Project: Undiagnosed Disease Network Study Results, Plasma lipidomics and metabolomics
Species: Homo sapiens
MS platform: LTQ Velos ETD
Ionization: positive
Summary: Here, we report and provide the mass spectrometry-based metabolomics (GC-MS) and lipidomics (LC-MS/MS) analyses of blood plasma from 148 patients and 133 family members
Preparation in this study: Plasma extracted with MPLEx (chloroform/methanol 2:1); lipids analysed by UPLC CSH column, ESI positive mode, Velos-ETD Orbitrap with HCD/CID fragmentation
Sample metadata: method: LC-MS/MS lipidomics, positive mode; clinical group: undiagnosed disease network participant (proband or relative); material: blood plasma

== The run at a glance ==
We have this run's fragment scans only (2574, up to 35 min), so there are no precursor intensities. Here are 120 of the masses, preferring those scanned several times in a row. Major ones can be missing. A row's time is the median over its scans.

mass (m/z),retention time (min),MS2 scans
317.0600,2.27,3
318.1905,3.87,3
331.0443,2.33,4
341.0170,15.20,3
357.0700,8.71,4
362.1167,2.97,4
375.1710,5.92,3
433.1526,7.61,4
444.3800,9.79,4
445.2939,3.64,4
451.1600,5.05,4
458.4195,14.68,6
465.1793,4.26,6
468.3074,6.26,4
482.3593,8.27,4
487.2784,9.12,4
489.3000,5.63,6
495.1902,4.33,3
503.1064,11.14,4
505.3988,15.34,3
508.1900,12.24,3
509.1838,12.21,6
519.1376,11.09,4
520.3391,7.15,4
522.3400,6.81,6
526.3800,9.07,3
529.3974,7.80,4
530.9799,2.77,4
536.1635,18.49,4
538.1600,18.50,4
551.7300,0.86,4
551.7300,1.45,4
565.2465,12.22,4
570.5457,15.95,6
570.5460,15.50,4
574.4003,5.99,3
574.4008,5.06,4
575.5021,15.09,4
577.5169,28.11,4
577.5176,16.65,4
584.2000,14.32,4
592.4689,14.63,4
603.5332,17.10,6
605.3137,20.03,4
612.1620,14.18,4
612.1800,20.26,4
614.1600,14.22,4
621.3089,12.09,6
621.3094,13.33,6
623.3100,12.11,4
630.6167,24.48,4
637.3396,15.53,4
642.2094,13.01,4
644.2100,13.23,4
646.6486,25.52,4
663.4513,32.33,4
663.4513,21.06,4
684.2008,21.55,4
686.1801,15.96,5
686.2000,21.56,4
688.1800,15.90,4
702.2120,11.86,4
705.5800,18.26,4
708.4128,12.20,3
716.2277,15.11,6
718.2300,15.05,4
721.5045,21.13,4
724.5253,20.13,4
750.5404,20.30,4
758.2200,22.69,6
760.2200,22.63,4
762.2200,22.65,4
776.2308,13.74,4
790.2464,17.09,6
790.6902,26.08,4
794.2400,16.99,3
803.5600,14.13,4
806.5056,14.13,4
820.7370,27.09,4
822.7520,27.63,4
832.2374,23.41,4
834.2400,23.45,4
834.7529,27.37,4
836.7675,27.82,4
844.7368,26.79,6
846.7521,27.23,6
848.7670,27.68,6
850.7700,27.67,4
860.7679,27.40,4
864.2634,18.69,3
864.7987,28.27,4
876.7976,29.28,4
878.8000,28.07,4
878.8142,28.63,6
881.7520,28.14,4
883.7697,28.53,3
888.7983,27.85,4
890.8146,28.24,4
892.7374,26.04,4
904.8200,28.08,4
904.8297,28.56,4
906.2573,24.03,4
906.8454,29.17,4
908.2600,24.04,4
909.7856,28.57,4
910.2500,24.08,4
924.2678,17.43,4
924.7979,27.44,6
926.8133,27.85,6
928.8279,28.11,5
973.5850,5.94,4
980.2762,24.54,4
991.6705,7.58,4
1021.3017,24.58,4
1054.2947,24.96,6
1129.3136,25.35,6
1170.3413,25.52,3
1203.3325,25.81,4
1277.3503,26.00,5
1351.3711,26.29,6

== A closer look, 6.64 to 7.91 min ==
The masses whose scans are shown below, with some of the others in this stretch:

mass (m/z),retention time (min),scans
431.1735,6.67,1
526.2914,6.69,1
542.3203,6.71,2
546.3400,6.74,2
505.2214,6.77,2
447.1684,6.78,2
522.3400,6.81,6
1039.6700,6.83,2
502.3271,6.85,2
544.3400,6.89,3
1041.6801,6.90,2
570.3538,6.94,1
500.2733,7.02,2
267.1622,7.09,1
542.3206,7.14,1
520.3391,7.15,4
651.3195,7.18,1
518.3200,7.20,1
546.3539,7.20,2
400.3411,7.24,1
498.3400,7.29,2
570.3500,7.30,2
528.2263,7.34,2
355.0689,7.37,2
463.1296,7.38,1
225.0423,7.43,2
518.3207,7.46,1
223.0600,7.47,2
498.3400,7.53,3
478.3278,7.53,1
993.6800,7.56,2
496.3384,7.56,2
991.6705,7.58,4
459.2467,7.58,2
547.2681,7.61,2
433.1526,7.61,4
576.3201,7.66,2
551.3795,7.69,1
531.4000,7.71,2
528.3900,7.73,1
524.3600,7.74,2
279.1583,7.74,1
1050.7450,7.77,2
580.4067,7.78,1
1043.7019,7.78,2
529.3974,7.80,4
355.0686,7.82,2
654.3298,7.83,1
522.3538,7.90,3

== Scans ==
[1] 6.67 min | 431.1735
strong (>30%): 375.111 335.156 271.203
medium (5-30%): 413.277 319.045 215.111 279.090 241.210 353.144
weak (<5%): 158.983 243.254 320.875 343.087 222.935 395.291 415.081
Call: Mass differences fit C4H8 to 375.111. Candidate ion formulas, none certain: C21H27N4O4S+, score 0.14.

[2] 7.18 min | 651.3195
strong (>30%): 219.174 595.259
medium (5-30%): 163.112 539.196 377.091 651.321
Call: Mass differences fit C4H8 to 595.259. Candidate ion formulas, none certain: C30H51O15+, score 0.80. Top candidate: [M+H]+ of C30H50O15. If C30H51O15+: fragment formulas: 595.259 C26H43O15+, 539.196 C22H35O15+, 377.091 C11H21O14+, 219.174 C15H23O+, 163.112 C11H15O+.

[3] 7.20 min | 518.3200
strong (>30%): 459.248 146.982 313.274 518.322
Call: Tentatively the lipid LPC 16:0 (C24H50NO7P, [M+Na]+).
Peaks:
- 146.982 = C2H5NaO4P+
- 313.274 = C19H37O3+
- 459.248 = C21H41NaO7P+ loss of C3H9N
- 518.322 = C24H50NNaO7P+ (precursor)

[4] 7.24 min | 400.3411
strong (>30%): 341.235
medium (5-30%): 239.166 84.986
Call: Ion formula C23H46NO4+; adduct and structure open. This scan alone may not settle the call. Much of the strong signal is not assigned to this ion.

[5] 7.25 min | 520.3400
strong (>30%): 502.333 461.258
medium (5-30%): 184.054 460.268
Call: Ion formula probably C26H51NO7P+. This scan alone may not settle the call.

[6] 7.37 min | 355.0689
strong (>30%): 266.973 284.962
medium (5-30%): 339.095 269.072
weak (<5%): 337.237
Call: Reads as siloxane background ion. This scan alone may not settle the call.

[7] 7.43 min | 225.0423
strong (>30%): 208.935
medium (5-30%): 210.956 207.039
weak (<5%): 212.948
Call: Reads as inorganic or metal-containing ion.

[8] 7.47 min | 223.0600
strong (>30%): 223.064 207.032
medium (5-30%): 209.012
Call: Reads as siloxane background ion.

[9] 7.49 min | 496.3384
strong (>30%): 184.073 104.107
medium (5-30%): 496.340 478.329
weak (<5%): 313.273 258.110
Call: LPC 16:0, C24H50NO7P, [M+H]+; lysophosphatidylcholine by its class-specific fragments.
Peaks:
- 104.107 = C5H14NO+
- 184.073 = C5H15NO4P+
- 478.329 = C24H49NO6P+ loss of H2O
- 496.340 = C24H51NO7P+ (precursor)

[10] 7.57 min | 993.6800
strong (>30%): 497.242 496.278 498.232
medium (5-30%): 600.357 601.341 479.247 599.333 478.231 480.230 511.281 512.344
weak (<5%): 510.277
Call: Ion formula probably C48H101N2O14P2+. The selected precursor is its M+2 isotope peak.

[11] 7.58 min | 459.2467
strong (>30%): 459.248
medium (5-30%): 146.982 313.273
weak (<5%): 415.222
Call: [M+Na]+ of C21H41O7P; a weak lead is C=COP(=O)(O)OCC(O)COC(=O)CCCCCCCCCCCCCCC or something close to it.
Peaks:
- 146.982 = C2H5NaO4P+
- 313.273 = C19H37O3+
- 415.222 = C19H37NaO6P+ loss of C2H4O
- 459.248 = C21H41NaO7P+ (precursor)
Candidates for C21H41O7P [M+Na]+, with the chance of each:
- 25% C=COP(=O)(O)OCC(O)COC(=O)CCCCCCCCCCCCCCC
- 10% CCCCCCCCCCCCCCCC(=O)OCC(O)COP1(=O)OCCO1 (in silico)
- 65% something else

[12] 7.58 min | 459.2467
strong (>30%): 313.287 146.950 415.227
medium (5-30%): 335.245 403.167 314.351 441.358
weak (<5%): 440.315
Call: Ion formula probably C21H41NaO7P+. This scan alone may not settle the call.

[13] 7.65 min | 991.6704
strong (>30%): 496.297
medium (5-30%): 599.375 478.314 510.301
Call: Elutes with scan 9, and together they fit one molecule, C24H50NO7P, as [M+H]+ there and [2M+H]+ here. So this ion is probably C48H101N2O14P2+.
Peaks:
- 478.314 = C27H44NO6+
- 496.297 = C30H43NO3P+

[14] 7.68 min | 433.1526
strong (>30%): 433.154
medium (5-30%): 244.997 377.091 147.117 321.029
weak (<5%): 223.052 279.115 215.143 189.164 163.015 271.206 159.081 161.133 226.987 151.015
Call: Mass differences fit C4H8 to 377.091. Small ions: 161.133 C12H17+, 147.117 C11H15+. Candidate ion formulas, none certain: C19H31O7P2+, score 0.46; C24H27NaO4P+, score 0.13.

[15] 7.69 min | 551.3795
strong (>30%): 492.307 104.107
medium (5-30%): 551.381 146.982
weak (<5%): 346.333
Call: Mass differences fit C3H9N to 492.307. Small ions: 104.107 C5H14NO+. Commonly read as 104.107 (choline), though other structures fit.

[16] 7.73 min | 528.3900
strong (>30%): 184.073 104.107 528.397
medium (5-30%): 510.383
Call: Small ions: 104.107 C5H14NO+. Commonly read as 104.107 (choline), though other structures fit. Candidate ion formulas, none certain: C28H55N3O4P+, score 0.08.

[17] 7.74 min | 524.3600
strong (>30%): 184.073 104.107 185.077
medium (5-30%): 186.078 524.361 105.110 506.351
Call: Ion formula probably C26H53NO7P+. The selected precursor is its M+2 isotope peak.

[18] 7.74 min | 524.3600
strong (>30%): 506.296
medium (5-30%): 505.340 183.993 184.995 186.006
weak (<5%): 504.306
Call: Ion formula probably C26H53NO7P+. The selected precursor is its M+2 isotope peak.

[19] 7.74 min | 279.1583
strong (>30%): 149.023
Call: [M+H]+ of C16H22O4; a weak lead is Dibutyl phthalate, CCCCOC(=O)c1ccccc1C(=O)OCCCC or something close to it. Likely class: Benzene and substituted derivatives.
Peaks:
- 149.023 = C8H5O3+

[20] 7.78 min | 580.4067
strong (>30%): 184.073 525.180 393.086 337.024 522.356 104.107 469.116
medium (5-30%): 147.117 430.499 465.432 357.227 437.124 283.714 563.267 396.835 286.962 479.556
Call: Ion formula probably C28H59N3O7P+. This scan alone may not settle the call. Much of the strong signal is not assigned to this ion.

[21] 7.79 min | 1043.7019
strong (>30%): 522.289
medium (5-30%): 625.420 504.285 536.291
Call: Ion formula C52H105N2O14P2+; adduct and structure open. This scan alone may not settle the call. Much of the strong signal is not assigned to this ion.

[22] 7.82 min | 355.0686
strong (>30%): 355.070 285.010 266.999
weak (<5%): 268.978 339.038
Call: Reads as siloxane background ion.

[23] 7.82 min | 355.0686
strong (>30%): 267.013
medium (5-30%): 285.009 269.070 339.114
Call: Reads as siloxane background ion. This scan alone may not settle the call.

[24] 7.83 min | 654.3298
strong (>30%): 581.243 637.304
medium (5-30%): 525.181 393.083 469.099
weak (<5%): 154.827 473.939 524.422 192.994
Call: Ion formula probably C33H54NO8P2+.
Peaks:
- 525.181 = C25H35O8P2+
- 581.243 = C29H43O8P2+ loss of C4H11N
- 637.304 = C33H51O8P2+ loss of NH3
Candidates for C33H50O8P2 [M+NH4]+, with the chance of each:
- 33% CC(C)(C)c1ccc(OP2(=O)OCC3(CO2)COP(=O)(Oc2ccc(C(C)(C)C)cc2C(C)(C)C)OC3)c(C(C)(C)C)c1
- 67% something else

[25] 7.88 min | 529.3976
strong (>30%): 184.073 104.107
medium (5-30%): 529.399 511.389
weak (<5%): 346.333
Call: Candidate ion formulas, none certain: C32H53N2O4+, score 0.84; C25H58N2O7P+, score 0.08. Top candidate: [M+H]+ of C32H52N2O4. If C32H53N2O4+: peaks explained: 511.389 C32H51N2O3+, 104.107 C5H14NO+.

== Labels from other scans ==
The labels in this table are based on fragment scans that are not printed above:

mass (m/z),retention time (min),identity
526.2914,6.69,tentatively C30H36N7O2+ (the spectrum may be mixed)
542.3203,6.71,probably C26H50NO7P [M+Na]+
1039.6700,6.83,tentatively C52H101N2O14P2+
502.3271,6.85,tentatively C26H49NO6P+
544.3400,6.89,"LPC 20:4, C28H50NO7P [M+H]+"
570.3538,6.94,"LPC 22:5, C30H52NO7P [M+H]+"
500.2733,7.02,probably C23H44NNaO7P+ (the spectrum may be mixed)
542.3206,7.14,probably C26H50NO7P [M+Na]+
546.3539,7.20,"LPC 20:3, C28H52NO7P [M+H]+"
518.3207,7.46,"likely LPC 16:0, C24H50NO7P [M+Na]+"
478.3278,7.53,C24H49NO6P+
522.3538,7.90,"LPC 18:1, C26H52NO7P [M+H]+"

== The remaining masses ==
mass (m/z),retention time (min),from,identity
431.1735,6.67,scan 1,unknown
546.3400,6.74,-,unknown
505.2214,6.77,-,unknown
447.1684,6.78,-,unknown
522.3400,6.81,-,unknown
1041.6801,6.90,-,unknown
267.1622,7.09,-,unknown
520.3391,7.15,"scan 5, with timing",probably [M+H]+ of the molecule that gives 542.3206 (C26H50NO7P)
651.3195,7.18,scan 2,unknown
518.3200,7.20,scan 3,"tentatively LPC 16:0, C24H50NO7P [M+Na]+"
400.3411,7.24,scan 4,probably C23H46NO4+ (the spectrum may be mixed)
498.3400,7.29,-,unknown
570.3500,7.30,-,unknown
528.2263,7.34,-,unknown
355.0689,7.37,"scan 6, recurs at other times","probably a siloxane background ion (perhaps background, or a peak's tail)"
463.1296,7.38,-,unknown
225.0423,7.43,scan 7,probably an inorganic or metal-containing ion
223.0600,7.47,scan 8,probably a siloxane background ion
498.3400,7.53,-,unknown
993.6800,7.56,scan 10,perhaps an isotope peak of C48H101N2O14P2+
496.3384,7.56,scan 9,"LPC 16:0, C24H50NO7P [M+H]+"
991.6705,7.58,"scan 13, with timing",probably [2M+H]+ of the molecule that gives 496.3384 (LPC 16:0)
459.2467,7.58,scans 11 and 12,"tentatively C=COP(=O)(O)OCC(O)COC(=O)CCCCCCCCCCCCCCC or an isomer, C21H41O7P [M+Na]+"
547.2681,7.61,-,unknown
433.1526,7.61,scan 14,unknown
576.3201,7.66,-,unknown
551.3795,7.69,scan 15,unknown
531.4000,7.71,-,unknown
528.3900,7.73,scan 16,unknown
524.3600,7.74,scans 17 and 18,perhaps an isotope peak of C26H53NO7P+
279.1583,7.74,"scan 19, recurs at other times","tentatively Dibutyl phthalate or an isomer, C16H22O4 [M+H]+, usually a lab contaminant (perhaps background, or a peak's tail)"
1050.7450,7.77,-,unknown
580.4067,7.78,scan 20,tentatively C28H59N3O7P+ (the spectrum may be mixed)
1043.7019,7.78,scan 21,probably C52H105N2O14P2+ (the spectrum may be mixed)
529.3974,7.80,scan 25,unknown
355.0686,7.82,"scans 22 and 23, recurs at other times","probably a siloxane background ion (perhaps background, or a peak's tail)"
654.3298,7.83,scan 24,tentatively C33H54NO8P2+

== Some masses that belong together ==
- At 7.14 min, 2 masses probably come from one molecule, C26H50NO7P: 542.3206 [M+Na]+ and 520.3391 [M+H]+.
- At 7.56 min, 2 masses probably come from one molecule, LPC 16:0 (C24H50NO7P): 496.3384 [M+H]+ and 991.6705 [2M+H]+.